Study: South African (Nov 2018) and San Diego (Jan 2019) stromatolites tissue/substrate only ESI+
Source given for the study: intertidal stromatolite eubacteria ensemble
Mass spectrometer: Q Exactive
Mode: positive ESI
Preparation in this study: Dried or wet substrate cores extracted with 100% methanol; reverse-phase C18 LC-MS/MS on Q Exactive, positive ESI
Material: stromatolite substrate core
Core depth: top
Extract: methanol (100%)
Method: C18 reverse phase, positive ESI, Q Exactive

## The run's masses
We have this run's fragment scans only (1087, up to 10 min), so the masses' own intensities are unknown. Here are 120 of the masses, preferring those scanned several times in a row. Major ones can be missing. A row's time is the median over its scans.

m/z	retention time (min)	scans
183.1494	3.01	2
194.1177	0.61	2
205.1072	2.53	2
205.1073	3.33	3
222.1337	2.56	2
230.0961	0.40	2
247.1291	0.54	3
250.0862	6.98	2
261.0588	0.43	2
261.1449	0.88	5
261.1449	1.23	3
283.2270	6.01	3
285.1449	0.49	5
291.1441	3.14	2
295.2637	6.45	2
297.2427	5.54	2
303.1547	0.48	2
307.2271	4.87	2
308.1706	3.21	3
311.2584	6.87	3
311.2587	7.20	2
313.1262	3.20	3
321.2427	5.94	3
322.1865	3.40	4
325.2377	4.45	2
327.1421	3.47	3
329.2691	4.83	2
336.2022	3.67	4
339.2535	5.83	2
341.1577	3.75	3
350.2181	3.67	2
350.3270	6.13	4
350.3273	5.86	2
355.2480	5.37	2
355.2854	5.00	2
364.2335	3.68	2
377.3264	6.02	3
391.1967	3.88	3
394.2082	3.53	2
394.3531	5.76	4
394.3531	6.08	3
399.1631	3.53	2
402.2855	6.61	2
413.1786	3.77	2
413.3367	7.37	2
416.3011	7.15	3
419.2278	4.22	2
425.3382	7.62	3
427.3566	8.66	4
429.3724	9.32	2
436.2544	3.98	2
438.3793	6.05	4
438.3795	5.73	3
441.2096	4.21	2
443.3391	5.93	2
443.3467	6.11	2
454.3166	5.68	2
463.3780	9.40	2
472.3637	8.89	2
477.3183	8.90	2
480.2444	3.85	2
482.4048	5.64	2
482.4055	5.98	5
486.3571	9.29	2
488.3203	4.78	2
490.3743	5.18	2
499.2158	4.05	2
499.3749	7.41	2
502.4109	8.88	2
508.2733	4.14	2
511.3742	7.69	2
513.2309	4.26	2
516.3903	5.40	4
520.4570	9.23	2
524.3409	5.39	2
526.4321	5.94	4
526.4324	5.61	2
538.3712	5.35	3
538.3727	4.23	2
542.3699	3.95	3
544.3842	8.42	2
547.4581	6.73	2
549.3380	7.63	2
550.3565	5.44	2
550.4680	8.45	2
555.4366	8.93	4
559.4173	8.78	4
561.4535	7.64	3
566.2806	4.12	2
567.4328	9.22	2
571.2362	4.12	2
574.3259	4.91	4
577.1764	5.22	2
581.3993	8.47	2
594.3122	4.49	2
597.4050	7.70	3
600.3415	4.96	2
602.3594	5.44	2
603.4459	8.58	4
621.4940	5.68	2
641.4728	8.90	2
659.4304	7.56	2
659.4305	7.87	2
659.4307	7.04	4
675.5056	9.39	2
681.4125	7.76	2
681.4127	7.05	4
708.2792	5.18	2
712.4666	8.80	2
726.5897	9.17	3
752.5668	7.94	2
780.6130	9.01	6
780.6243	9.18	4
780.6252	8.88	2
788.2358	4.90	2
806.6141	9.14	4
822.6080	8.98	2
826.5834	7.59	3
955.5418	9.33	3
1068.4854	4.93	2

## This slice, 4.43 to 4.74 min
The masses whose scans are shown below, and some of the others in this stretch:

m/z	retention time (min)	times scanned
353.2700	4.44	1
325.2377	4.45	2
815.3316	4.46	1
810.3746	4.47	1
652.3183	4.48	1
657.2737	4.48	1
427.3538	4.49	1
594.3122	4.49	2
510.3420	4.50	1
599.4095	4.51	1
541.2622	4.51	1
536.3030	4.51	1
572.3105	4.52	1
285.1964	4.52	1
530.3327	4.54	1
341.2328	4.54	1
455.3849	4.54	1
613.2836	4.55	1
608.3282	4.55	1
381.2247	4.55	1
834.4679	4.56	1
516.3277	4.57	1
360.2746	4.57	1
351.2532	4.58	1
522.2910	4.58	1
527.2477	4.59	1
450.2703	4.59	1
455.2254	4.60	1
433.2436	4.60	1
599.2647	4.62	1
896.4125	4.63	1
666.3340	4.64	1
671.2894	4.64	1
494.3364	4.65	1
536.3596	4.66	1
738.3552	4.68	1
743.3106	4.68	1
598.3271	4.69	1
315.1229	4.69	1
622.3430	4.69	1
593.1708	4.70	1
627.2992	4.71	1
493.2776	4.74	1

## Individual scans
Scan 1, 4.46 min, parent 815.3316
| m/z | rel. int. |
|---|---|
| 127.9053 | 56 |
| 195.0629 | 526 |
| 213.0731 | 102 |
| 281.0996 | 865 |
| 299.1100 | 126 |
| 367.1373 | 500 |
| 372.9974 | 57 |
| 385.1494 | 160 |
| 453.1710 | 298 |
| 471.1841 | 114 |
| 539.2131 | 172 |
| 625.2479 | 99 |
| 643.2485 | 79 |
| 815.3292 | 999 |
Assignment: Likely CC(O)CC(=O)OC(C)CC(=O)OC(C)CC(=O)OC(C)CC(=O)OC(C)CC(=O)OC(C)CC(=O)OC(C)CC(=O)OC(C)CC(=O)OC(C)CC(=O)O (C36H56O19, [M+Na]+). Estimated probability 0.79. Class: Carboxylic acids and derivatives.
Annotated peaks:
195.0629 C8H12NaO4+
213.0731 C8H14NaO5+
281.0996 C12H18NaO6+
299.1100 C12H20NaO7+
385.1494 C18H25O9+
539.2131 C26H35O12+
815.3292 C36H56NaO19+ (precursor)
Structure candidates for C36H56O19 [M+Na]+, most likely first:
CC(O)CC(=O)OC(C)CC(=O)OC(C)CC(=O)OC(C)CC(=O)OC(C)CC(=O)OC(C)CC(=O)OC(C)CC(=O)OC(C)CC(=O)OC(C)CC(=O)O (0.79)
other (0.21)

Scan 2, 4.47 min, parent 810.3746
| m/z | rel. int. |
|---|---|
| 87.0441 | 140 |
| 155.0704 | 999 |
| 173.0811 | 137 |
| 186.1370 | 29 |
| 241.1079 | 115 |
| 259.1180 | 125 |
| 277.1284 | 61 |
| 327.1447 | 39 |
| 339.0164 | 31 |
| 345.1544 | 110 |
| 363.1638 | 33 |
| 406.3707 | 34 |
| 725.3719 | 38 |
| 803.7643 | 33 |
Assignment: Comes out with scan 1, and the two masses fit one molecule, C36H56O19, as [M+Na]+ there and [M+NH4]+ here. Likely CC(O)CC(=O)OC(C)CC(=O)OC(C)CC(=O)OC(C)CC(=O)OC(C)CC(=O)OC(C)CC(=O)OC(C)CC(=O)OC(C)CC(=O)OC(C)CC(=O)O (C36H56O19, [M+NH4]+). Estimated probability 0.75. Class: Carboxylic acids and derivatives.
Annotated peaks:
87.0441 C4H7O2+
155.0704 C8H11O3+
173.0811 C8H13O4+
241.1079 C12H17O5+
259.1180 C12H19O6+
277.1284 C12H21O7+
345.1544 C16H25O8+
Structure candidates for C36H56O19 [M+NH4]+, most likely first:
CC(O)CC(=O)OC(C)CC(=O)OC(C)CC(=O)OC(C)CC(=O)OC(C)CC(=O)OC(C)CC(=O)OC(C)CC(=O)OC(C)CC(=O)OC(C)CC(=O)O (0.75)
other (0.25)

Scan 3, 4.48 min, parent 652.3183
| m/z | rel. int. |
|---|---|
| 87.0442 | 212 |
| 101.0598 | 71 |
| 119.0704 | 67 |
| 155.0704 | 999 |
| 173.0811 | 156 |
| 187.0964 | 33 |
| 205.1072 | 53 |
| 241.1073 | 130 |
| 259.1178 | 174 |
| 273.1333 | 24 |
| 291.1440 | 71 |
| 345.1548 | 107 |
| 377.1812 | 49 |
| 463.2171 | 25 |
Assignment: Likely formula C29H46O15 ([M+NH4]+, ion C29H50NO15+). Estimated probability 0.93. Class: Carboxylic acids and derivatives.
Annotated peaks:
87.0442 C4H7O2+
101.0598 C5H9O2+
119.0704 C5H11O3+
155.0704 C8H11O3+
173.0811 C8H13O4+
205.1072 C9H17O5+
241.1073 C12H17O5+
259.1178 C12H19O6+
291.1440 C13H23O7+
345.1548 C16H25O8+
377.1812 C17H29O9+
Structure candidates for C29H46O15 [M+NH4]+, most likely first:
COC(=O)CC(C)OC(=O)CC(C)OC(=O)CC(C)OC(=O)CC(C)OC(=O)CC(C)OC(=O)CC(C)OC(=O)CC(C)O (in silico) (0.15)
other (0.85)

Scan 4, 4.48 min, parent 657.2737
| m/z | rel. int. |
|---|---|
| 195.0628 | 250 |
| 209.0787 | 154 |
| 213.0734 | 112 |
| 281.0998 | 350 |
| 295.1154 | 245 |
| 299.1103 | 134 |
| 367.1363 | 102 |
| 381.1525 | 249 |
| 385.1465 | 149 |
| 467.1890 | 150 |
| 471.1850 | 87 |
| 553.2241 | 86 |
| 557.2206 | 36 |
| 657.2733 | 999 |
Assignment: Elutes with scan 3, and together they fit one molecule, C29H46O15, as [M+NH4]+ there and [M+Na]+ here. So this ion is probably C29H46NaO15+.
Annotated peaks:
195.0628 C8H12NaO4+
209.0787 C9H14NaO4+
213.0734 C8H14NaO5+
281.0998 C12H18NaO6+
295.1154 C13H20NaO6+
299.1103 C12H20NaO7+
367.1363 C16H24NaO8+
381.1525 C17H26NaO8+
385.1465 C16H26NaO9+
467.1890 C21H32NaO10+
553.2241 C25H38NaO12+
657.2733 C29H46NaO15+ (precursor)
Structure candidates for C29H46O15 [M+Na]+, most likely first:
COC(=O)CC(C)OC(=O)CC(C)OC(=O)CC(C)OC(=O)CC(C)OC(=O)CC(C)OC(=O)CC(C)OC(=O)CC(C)O (in silico) (0.18)
other (0.82)

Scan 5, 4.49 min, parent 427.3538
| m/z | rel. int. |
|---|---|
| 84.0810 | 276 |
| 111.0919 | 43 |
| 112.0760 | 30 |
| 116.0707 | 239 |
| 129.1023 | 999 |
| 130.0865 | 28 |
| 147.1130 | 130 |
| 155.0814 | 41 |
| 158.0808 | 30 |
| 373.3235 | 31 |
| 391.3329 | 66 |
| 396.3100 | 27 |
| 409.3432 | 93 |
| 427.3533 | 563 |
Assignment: Tentatively the lipid FA 18:1;O amide of lysine (C24H46N2O4, [M+H]+). Estimated probability 0.59.
Annotated peaks:
84.0810 C5H10N+
111.0919 C6H11N2+
116.0707 C5H10NO2+
129.1023 C6H13N2O+
147.1130 C6H15N2O2+
155.0814 C7H11N2O2+
391.3329 C24H43N2O2+ (loss of 2 H2O)
409.3432 C24H45N2O3+ (loss of H2O)
427.3533 C24H47N2O4+ (precursor)

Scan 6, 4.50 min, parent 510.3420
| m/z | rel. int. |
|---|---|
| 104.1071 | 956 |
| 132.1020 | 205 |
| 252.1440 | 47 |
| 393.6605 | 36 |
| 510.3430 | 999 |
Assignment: Likely LDGCC 18:4, CCC=CCC=CCC=CCC=CCCCCC(=O)OCC(O)COC(OCC[N+](C)(C)C)C(=O)[O-] or a close isomer (C28H47NO7, [M+H]+). Estimated probability 0.78. Class: Fatty Acyls.
Annotated peaks:
104.1071 C5H14NO+
132.1020 C6H14NO2+
252.1440 C10H22NO6+
510.3430 C28H48NO7+ (precursor)

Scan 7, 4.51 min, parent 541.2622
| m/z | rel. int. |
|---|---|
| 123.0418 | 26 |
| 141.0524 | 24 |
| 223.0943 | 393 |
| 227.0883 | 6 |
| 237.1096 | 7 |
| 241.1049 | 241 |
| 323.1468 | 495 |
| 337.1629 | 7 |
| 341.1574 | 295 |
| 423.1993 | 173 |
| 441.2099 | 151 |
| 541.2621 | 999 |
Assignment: Likely formula C25H42O11 ([M+Na]+, ion C25H42NaO11+). Estimated probability 0.89. Class: Carboxylic acids and derivatives.
Annotated peaks:
123.0418 C5H8NaO2+
141.0524 C5H10NaO3+
223.0943 C10H16NaO4+
241.1049 C10H18NaO5+
323.1468 C15H24NaO6+
341.1574 C15H26NaO7+
423.1993 C20H32NaO8+
441.2099 C20H34NaO9+
541.2621 C25H42NaO11+ (precursor)

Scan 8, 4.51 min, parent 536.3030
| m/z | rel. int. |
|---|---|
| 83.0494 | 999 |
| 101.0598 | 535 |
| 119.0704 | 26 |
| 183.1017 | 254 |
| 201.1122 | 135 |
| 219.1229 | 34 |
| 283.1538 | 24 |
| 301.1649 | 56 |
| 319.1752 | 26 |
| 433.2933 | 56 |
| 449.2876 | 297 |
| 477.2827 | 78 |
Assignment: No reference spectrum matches. No formula scored well. Small ions: 101.0598 C5H9O2+, 83.0494 C5H7O+.

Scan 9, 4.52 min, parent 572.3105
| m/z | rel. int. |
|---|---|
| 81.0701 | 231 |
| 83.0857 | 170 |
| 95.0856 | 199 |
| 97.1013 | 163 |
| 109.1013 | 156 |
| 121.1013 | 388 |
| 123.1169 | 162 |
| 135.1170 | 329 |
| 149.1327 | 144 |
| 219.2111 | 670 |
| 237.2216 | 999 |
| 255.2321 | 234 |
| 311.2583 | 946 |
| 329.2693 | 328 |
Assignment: Probably SQMG 16:1, C25H46O11S, as [M+NH4]+. Estimated probability 0.79.
Annotated peaks:
81.0701 C6H9+
83.0857 C6H11+
95.0856 C7H11+
97.1013 C7H13+
109.1013 C8H13+
121.1013 C9H13+
123.1169 C9H15+
135.1170 C10H15+
149.1327 C11H17+
219.2111 C16H27+
237.2216 C16H29O+
255.2321 C16H31O2+
311.2583 C19H35O3+
329.2693 C19H37O4+

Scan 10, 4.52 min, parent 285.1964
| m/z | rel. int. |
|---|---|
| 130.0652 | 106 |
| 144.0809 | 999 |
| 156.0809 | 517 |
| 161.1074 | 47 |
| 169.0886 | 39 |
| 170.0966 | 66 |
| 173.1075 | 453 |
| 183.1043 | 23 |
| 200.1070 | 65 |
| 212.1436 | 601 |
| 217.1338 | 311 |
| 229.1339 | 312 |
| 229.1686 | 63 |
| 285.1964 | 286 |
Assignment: Likely formula C18H24N2O ([M+H]+, ion C18H25N2O+). Estimated probability 0.99. Class: Indoles and derivatives.
Annotated peaks:
130.0652 C9H8N+
144.0809 C10H10N+
156.0809 C11H10N+
161.1074 C10H13N2+
170.0966 C12H12N+
173.1075 C11H13N2+
200.1070 C13H14NO+ (loss of C5H11N)
212.1436 C15H18N+ (loss of C3H7NO)
217.1338 C13H17N2O+ (loss of C5H8)
229.1339 C14H17N2O+ (loss of C4H8)
285.1964 C18H25N2O+ (precursor)

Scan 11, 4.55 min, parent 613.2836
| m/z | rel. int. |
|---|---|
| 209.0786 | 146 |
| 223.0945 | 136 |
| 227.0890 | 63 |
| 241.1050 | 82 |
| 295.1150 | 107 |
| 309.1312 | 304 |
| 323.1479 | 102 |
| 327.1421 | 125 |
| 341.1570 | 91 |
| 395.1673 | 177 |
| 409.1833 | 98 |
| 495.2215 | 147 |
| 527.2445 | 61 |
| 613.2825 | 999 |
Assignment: Likely formula C28H46O13 ([M+Na]+, ion C28H46NaO13+). Estimated probability 0.93. Class: Carboxylic acids and derivatives. This ion alone may not settle the call.
Annotated peaks:
209.0786 C9H14NaO4+
223.0945 C10H16NaO4+
227.0890 C9H16NaO5+
241.1050 C10H18NaO5+
295.1150 C13H20NaO6+
309.1312 C14H22NaO6+
327.1421 C14H24NaO7+
341.1570 C15H26NaO7+
395.1673 C18H28NaO8+
409.1833 C19H30NaO8+
527.2445 C24H40NaO11+ (loss of C4H6O2)
613.2825 C28H46NaO13+ (precursor)

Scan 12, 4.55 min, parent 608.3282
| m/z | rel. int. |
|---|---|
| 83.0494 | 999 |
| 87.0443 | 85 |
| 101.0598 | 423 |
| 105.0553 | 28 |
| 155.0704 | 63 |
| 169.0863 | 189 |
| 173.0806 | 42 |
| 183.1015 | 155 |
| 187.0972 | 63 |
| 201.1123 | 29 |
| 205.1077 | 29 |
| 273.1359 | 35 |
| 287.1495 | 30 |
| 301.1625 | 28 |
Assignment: Appears at about the same time as scan 11, and together they fit one molecule, C28H46O13, as [M+Na]+ there and [M+NH4]+ here. That would make the ion C28H50NO13+.
Annotated peaks:
83.0494 C5H7O+
87.0443 C4H7O2+
101.0598 C5H9O2+
155.0704 C8H11O3+
169.0863 C9H13O3+
173.0806 C8H13O4+
183.1015 C10H15O3+
187.0972 C9H15O4+

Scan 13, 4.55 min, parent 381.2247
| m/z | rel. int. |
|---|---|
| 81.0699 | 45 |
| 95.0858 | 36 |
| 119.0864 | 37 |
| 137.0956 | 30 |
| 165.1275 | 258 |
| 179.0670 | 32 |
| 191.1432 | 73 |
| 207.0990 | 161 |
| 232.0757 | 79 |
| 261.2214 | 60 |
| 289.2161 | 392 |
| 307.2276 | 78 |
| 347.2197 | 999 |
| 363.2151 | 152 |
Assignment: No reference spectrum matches. Formula candidates: C19H34NaO6+ 0.57. If right, neutral C19H34O6, [M+Na]+. If C19H34NaO6+: assigned ions: 363.2151 C19H32NaO5+, 307.2276 C19H31O3+, 289.2161 C19H29O2+, 261.2214 C18H29O+, 207.0990 C10H16NaO3+, 191.1432 C13H19O+, 165.1275 C11H17O+, 81.0699 C6H9+. Neutral losses: H2O to 363.2151.

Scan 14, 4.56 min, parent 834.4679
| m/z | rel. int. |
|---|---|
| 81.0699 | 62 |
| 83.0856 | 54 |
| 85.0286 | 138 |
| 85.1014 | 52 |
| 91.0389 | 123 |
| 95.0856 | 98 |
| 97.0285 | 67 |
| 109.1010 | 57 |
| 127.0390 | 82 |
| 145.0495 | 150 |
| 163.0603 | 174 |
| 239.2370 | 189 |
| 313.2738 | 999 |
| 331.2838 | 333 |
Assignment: Likely formula C37H68O19 ([M+NH4]+, ion C37H72NO19+). Estimated probability 0.87. Class: Glycerolipids.
Annotated peaks:
81.0699 C6H9+
83.0856 C6H11+
85.0286 C4H5O2+
85.1014 C6H13+
91.0389 C3H7O3+
95.0856 C7H11+
97.0285 C5H5O2+
109.1010 C8H13+
127.0390 C6H7O3+
145.0495 C6H9O4+
163.0603 C6H11O5+
239.2370 C16H31O+
313.2738 C19H37O3+
331.2838 C19H39O4+

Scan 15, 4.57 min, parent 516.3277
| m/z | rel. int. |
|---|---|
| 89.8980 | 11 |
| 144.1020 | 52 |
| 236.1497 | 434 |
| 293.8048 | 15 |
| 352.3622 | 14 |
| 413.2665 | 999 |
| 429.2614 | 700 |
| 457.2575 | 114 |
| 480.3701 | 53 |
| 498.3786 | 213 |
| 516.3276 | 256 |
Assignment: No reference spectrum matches. Formula candidates: C25H46N3O8+ 0.21. Small ions: 144.1020 C7H14NO2+.

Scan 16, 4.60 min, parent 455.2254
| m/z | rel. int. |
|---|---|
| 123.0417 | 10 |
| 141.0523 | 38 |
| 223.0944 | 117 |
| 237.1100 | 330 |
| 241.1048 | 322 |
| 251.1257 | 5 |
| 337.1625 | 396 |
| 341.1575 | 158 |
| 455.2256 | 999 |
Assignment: Likely formula C21H36O9 ([M+Na]+, ion C21H36NaO9+). Estimated probability 0.99.
Annotated peaks:
141.0523 C5H10NaO3+
223.0944 C10H16NaO4+
237.1100 C11H18NaO4+
241.1048 C10H18NaO5+
337.1625 C16H26NaO6+
341.1575 C15H26NaO7+
455.2256 C21H36NaO9+ (precursor)

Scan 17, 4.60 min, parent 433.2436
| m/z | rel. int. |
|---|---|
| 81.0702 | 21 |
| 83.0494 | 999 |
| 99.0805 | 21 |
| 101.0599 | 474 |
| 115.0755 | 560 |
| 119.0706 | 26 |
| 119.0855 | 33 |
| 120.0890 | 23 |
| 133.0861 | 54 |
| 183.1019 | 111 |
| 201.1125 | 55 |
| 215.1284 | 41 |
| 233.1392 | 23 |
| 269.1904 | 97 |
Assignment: Comes out with scan 16, and together they fit one molecule, C21H36O9, as [M+Na]+ there and [M+H]+ here. So this ion is probably C21H37O9+.
Annotated peaks:
83.0494 C5H7O+
101.0599 C5H9O2+
115.0755 C6H11O2+
133.0861 C6H13O3+
183.1019 C10H15O3+
201.1125 C10H17O4+
215.1284 C11H19O4+
269.1904 C19H25O+

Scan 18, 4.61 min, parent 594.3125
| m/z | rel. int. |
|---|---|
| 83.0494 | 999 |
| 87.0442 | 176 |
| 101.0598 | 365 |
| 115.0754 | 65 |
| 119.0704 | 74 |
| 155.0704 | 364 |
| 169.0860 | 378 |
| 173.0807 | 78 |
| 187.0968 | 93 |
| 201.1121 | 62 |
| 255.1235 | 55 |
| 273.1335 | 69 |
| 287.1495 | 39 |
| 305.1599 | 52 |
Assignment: Likely formula C27H44O13 ([M+NH4]+, ion C27H48NO13+). Estimated probability 0.99.
Annotated peaks:
83.0494 C5H7O+
87.0442 C4H7O2+
101.0598 C5H9O2+
115.0754 C6H11O2+
119.0704 C5H11O3+
155.0704 C8H11O3+
169.0860 C9H13O3+
173.0807 C8H13O4+
187.0968 C9H15O4+
201.1121 C10H17O4+
255.1235 C13H19O5+
273.1335 C13H21O6+
305.1599 C14H25O7+

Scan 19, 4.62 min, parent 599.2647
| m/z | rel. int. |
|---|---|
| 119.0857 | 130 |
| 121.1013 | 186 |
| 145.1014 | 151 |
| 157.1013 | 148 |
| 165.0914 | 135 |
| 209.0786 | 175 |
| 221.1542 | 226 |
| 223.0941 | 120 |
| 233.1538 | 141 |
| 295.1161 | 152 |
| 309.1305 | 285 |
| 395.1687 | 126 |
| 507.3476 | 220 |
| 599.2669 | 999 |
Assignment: Likely formula C27H44O13 ([M+Na]+, ion C27H44NaO13+). This ion alone may not settle the call. Estimated probability 0.87.
Annotated peaks:
119.0857 C9H11+
121.1013 C9H13+
145.1014 C11H13+
157.1013 C12H13+
165.0914 C10H13O2+
209.0786 C9H14NaO4+
221.1542 C14H21O2+
223.0941 C10H16NaO4+
233.1538 C15H21O2+
295.1161 C13H20NaO6+
309.1305 C14H22NaO6+
599.2669 C27H44NaO13+ (precursor)

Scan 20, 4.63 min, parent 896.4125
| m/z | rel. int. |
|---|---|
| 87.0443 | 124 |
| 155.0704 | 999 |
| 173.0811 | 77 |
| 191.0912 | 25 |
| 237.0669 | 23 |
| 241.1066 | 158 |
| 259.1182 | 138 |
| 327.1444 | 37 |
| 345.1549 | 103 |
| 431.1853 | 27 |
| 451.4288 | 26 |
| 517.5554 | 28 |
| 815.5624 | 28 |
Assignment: Likely CC(O)CC(=O)OC(C)CC(=O)OC(C)CC(=O)OC(C)CC(=O)OC(C)CC(=O)OC(C)CC(=O)OC(C)CC(=O)OC(C)CC(=O)OC(C)CC(=O)OC(C)CC(=O)O (C40H62O21, [M+NH4]+). Estimated probability 0.71. Class: Carboxylic acids and derivatives.
Annotated peaks:
87.0443 C4H7O2+
155.0704 C8H11O3+
173.0811 C8H13O4+
241.1066 C12H17O5+
259.1182 C12H19O6+
345.1549 C16H25O8+
Structure candidates for C40H62O21 [M+NH4]+, most likely first:
CC(O)CC(=O)OC(C)CC(=O)OC(C)CC(=O)OC(C)CC(=O)OC(C)CC(=O)OC(C)CC(=O)OC(C)CC(=O)OC(C)CC(=O)OC(C)CC(=O)OC(C)CC(=O)O (0.71)
other (0.29)

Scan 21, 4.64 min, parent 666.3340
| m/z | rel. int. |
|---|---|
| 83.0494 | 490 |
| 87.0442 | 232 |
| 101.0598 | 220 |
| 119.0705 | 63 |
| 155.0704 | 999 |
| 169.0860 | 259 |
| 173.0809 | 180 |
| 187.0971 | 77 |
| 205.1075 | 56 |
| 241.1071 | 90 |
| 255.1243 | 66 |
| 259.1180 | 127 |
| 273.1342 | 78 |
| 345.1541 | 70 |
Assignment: Likely formula C30H48O15 ([M+NH4]+, ion C30H52NO15+). Estimated probability 0.97. Class: Carboxylic acids and derivatives.
Annotated peaks:
83.0494 C5H7O+
87.0442 C4H7O2+
101.0598 C5H9O2+
119.0705 C5H11O3+
155.0704 C8H11O3+
169.0860 C9H13O3+
173.0809 C8H13O4+
187.0971 C9H15O4+
205.1075 C9H17O5+
241.1071 C12H17O5+
259.1180 C12H19O6+
273.1342 C13H21O6+
345.1541 C16H25O8+

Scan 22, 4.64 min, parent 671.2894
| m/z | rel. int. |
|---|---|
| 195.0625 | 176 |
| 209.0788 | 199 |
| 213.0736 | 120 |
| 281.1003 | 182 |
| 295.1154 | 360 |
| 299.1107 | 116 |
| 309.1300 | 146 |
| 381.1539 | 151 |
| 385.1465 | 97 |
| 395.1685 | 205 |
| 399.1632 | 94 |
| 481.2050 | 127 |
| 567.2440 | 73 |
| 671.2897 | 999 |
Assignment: Comes out with scan 21, and the two masses fit one molecule, C30H48O15, as [M+NH4]+ there and [M+Na]+ here. That would make the ion C30H48NaO15+.
Annotated peaks:
195.0625 C8H12NaO4+
209.0788 C9H14NaO4+
213.0736 C8H14NaO5+
281.1003 C12H18NaO6+
295.1154 C13H20NaO6+
299.1107 C12H20NaO7+
309.1300 C14H22NaO6+
385.1465 C16H26NaO9+
399.1632 C17H28NaO9+
671.2897 C30H48NaO15+ (precursor)

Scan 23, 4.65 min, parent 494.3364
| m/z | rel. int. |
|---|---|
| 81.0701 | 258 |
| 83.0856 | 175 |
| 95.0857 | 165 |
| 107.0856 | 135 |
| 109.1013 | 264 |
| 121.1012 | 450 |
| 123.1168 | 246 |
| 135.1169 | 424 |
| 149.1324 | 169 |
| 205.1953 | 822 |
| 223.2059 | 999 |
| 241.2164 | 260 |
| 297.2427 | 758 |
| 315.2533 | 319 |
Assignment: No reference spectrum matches. No formula scored well. Small ions: 149.1324 C11H17+, 135.1169 C10H15+, 123.1168 C9H15+, 121.1012 C9H13+, 109.1013 C8H13+, 107.0856 C8H11+, 95.0857 C7H11+, 83.0856 C6H11+, 81.0701 C6H9+.

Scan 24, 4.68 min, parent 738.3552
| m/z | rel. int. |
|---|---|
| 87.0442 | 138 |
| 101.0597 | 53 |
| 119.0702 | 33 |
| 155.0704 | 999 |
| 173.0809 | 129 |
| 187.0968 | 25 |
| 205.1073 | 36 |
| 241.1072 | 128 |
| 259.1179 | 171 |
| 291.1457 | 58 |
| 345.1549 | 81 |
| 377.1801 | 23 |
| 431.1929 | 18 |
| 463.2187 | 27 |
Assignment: Likely formula C33H52O17 ([M+NH4]+, ion C33H56NO17+). Estimated probability 0.97. Class: Carboxylic acids and derivatives.
Annotated peaks:
87.0442 C4H7O2+
101.0597 C5H9O2+
155.0704 C8H11O3+
173.0809 C8H13O4+
241.1072 C12H17O5+
259.1179 C12H19O6+
345.1549 C16H25O8+
Structure candidates for C33H52O17 [M+NH4]+, most likely first:
COC(=O)CC(C)OC(=O)CC(C)OC(=O)CC(C)OC(=O)CC(C)OC(=O)CC(C)OC(=O)CC(C)OC(=O)CC(C)OC(=O)CC(C)O (in silico) (0.19)
other (0.81)

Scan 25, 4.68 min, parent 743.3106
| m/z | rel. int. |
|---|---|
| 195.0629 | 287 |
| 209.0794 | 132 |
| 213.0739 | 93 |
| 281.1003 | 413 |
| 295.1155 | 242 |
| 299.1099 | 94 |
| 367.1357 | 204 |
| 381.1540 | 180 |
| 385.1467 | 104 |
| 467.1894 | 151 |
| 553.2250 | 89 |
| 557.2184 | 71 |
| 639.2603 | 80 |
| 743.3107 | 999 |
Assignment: Elutes with scan 24, and the two masses fit one molecule, C33H52O17, as [M+NH4]+ there and [M+Na]+ here. The ion is then C33H52NaO17+.
Annotated peaks:
195.0629 C8H12NaO4+
209.0794 C9H14NaO4+
213.0739 C8H14NaO5+
281.1003 C12H18NaO6+
295.1155 C13H20NaO6+
299.1099 C12H20NaO7+
367.1357 C16H24NaO8+
385.1467 C16H26NaO9+
553.2250 C25H38NaO12+
557.2184 C24H38NaO13+
639.2603 C29H44NaO14+
743.3107 C33H52NaO17+ (precursor)
Structure candidates for C33H52O17 [M+Na]+, most likely first:
COC(=O)CC(C)OC(=O)CC(C)OC(=O)CC(C)OC(=O)CC(C)OC(=O)CC(C)OC(=O)CC(C)OC(=O)CC(C)OC(=O)CC(C)O (in silico) (0.16)
other (0.84)

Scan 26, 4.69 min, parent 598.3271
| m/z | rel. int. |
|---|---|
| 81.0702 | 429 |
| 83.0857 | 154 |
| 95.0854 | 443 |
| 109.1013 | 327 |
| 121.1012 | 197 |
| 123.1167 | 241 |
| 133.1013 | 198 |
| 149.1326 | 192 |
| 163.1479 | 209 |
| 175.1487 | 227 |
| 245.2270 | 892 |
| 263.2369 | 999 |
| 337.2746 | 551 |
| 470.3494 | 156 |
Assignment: Tentatively the lipid SQMG 18:2 (C27H48O11S, [M+NH4]+). Estimated probability 0.57.
Annotated peaks:
81.0702 C6H9+
83.0857 C6H11+
95.0854 C7H11+
109.1013 C8H13+
121.1012 C9H13+
123.1167 C9H15+
133.1013 C10H13+
149.1326 C11H17+
163.1479 C12H19+
175.1487 C13H19+
245.2270 C18H29+
263.2369 C18H31O+
337.2746 C21H37O3+
470.3494 C26H48NO6+

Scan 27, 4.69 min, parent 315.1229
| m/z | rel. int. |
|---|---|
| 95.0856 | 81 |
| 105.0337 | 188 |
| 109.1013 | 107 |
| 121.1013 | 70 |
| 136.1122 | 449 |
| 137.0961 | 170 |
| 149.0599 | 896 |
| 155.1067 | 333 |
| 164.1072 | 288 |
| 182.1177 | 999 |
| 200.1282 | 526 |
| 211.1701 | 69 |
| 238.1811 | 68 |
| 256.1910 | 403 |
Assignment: Likely Diethylene glycol dibenzoate, O=C(OCCOCCOC(=O)c1ccccc1)c1ccccc1 (C18H18O5, [M+H]+). Much of the strong signal is not assigned to this ion.

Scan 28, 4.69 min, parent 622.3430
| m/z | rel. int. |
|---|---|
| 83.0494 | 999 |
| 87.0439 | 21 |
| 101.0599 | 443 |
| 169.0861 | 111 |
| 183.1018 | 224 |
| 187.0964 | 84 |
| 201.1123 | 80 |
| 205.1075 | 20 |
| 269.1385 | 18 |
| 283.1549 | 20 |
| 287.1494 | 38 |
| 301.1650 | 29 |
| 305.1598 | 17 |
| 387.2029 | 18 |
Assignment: Likely formula C29H48O13 ([M+NH4]+, ion C29H52NO13+). Estimated probability 0.98. Class: Carboxylic acids and derivatives.
Annotated peaks:
83.0494 C5H7O+
101.0599 C5H9O2+
169.0861 C9H13O3+
183.1018 C10H15O3+
187.0964 C9H15O4+
201.1123 C10H17O4+

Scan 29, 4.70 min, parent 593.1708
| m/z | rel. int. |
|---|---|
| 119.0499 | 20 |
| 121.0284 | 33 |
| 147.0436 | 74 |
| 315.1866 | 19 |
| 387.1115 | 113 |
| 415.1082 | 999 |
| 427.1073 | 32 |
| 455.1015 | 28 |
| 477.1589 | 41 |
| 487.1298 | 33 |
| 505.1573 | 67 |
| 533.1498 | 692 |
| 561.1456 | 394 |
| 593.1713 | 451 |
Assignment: Best ion formula, uncertain: C37H25N2O6+. Estimated probability 0.66.
Annotated peaks:
147.0436 C9H7O2+
387.1115 C26H15N2O2+
415.1082 C27H15N2O3+
477.1589 C33H21N2O2+
505.1573 C34H21N2O3+ (loss of C3H4O3)
533.1498 C35H21N2O4+ (loss of C2H4O2)
561.1456 C36H21N2O5+ (loss of CH4O)
593.1713 C37H25N2O6+ (precursor)

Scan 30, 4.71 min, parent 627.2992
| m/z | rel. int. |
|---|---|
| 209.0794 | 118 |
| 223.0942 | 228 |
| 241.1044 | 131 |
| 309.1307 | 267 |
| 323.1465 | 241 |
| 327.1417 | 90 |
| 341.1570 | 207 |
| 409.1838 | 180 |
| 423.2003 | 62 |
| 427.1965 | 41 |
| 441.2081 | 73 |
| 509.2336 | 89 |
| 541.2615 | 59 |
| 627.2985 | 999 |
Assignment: Appears at about the same time as scan 28, and together they fit one molecule, C29H48O13, as [M+NH4]+ there and [M+Na]+ here. The ion is then C29H48NaO13+.
Annotated peaks:
209.0794 C9H14NaO4+
223.0942 C10H16NaO4+
241.1044 C10H18NaO5+
309.1307 C14H22NaO6+
323.1465 C15H24NaO6+
327.1417 C14H24NaO7+
341.1570 C15H26NaO7+
409.1838 C19H30NaO8+
427.1965 C21H31O9+
441.2081 C20H34NaO9+
509.2336 C24H38NaO10+
541.2615 C25H42NaO11+ (loss of C4H6O2)
627.2985 C29H48NaO13+ (precursor)

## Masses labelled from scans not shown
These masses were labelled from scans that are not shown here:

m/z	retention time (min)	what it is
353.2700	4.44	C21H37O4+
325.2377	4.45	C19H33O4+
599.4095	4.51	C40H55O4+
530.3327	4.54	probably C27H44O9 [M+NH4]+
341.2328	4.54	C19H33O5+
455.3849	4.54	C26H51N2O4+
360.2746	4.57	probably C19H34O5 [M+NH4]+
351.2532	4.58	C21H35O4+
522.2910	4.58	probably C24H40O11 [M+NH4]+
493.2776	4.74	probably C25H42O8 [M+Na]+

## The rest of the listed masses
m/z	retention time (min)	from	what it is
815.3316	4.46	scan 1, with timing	probably [M+Na]+ of the molecule that gives 810.3746 (C36H56O19), usually a lab contaminant
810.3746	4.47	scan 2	likely CC(O)CC(=O)OC(C)CC(=O)OC(C)CC(=O)OC(C)CC(=O)OC(C)CC(=O)OC(C)CC(=O)OC(C)CC(=O)OC(C)CC(=O)OC(C)CC(=O)O, C36H56O19 [M+NH4]+, usually a lab contaminant
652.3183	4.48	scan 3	probably C29H46O15 [M+NH4]+
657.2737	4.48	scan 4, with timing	probably [M+Na]+ of the molecule that gives 652.3183 (C29H46O15)
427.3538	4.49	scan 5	tentatively FA 18:1;O amide of lysine, C24H46N2O4 [M+H]+
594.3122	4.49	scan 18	probably C27H44O13 [M+NH4]+
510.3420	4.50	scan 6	likely LDGCC 18:4 or an isomer, C28H47NO7 [M+H]+
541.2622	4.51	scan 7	probably C25H42O11 [M+Na]+
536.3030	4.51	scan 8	unassigned
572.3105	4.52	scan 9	likely SQMG 16:1, C25H46O11S [M+NH4]+
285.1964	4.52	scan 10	probably C18H24N2O [M+H]+
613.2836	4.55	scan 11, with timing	probably [M+Na]+ of the molecule that gives 608.3282 (C28H46O13)
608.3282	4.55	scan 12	probably C28H46O13 [M+NH4]+
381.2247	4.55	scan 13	unassigned
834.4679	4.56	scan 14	probably C37H68O19 [M+NH4]+
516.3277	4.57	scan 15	unassigned
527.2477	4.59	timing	probably [M+Na]+ of the molecule that gives 522.2910 (C24H40O11)
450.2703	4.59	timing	probably [M+NH4]+ of the molecule that gives 455.2254 (C21H36O9)
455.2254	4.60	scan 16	probably C21H36O9 [M+Na]+
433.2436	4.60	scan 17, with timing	probably [M+H]+ of the molecule that gives 455.2254 (C21H36O9)
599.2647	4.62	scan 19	probably C27H44O13 [M+Na]+
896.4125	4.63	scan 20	likely CC(O)CC(=O)OC(C)CC(=O)OC(C)CC(=O)OC(C)CC(=O)OC(C)CC(=O)OC(C)CC(=O)OC(C)CC(=O)OC(C)CC(=O)OC(C)CC(=O)OC(C)CC(=O)O, C40H62O21 [M+NH4]+
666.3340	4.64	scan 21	probably C30H48O15 [M+NH4]+
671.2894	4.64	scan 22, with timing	probably [M+Na]+ of the molecule that gives 666.3340 (C30H48O15)
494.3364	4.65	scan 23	unassigned
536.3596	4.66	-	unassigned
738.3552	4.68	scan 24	probably C33H52O17 [M+NH4]+
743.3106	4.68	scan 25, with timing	probably [M+Na]+ of the molecule that gives 738.3552 (C33H52O17)
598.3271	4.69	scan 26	tentatively SQMG 18:2, C27H48O11S [M+NH4]+
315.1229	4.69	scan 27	likely Diethylene glycol dibenzoate, C18H18O5 [M+H]+ (the spectrum may be mixed), usually a lab contaminant
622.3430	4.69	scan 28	probably C29H48O13 [M+NH4]+
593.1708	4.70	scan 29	tentatively C37H25N2O6+
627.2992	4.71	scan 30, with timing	probably [M+Na]+ of the molecule that gives 622.3430 (C29H48O13)

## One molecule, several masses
- At 4.47 min, 2 masses probably come from one molecule, likely CC(O)CC(=O)OC(C)CC(=O)OC(C)CC(=O)OC(C)CC(=O)OC(C)CC(=O)OC(C)CC(=O)OC(C)CC(=O)OC(C)CC(=O)OC(C)CC(=O)O (C36H56O19), usually a lab contaminant: 810.3746 [M+NH4]+ and 815.3316 [M+Na]+.
- At 4.48 min, 2 masses probably come from one molecule, C29H46O15: 652.3183 [M+NH4]+ and 657.2737 [M+Na]+.
- At 4.55 min, 2 masses probably come from one molecule, C28H46O13: 608.3282 [M+NH4]+ and 613.2836 [M+Na]+.
- At 4.58 min, 2 masses probably come from one molecule, C24H40O11: 522.2910 [M+NH4]+ and 527.2477 [M+Na]+.
- At 4.60 min, 3 masses probably come from one molecule, C21H36O9: 455.2254 [M+Na]+, 433.2436 [M+H]+ and 450.2703 [M+NH4]+.
- At 4.64 min, 2 masses probably come from one molecule, C30H48O15: 666.3340 [M+NH4]+ and 671.2894 [M+Na]+.
- At 4.68 min, 2 masses probably come from one molecule, C33H52O17: 738.3552 [M+NH4]+ and 743.3106 [M+Na]+.
- At 4.69 min, 2 masses probably come from one molecule, C29H48O13: 622.3430 [M+NH4]+ and 627.2992 [M+Na]+.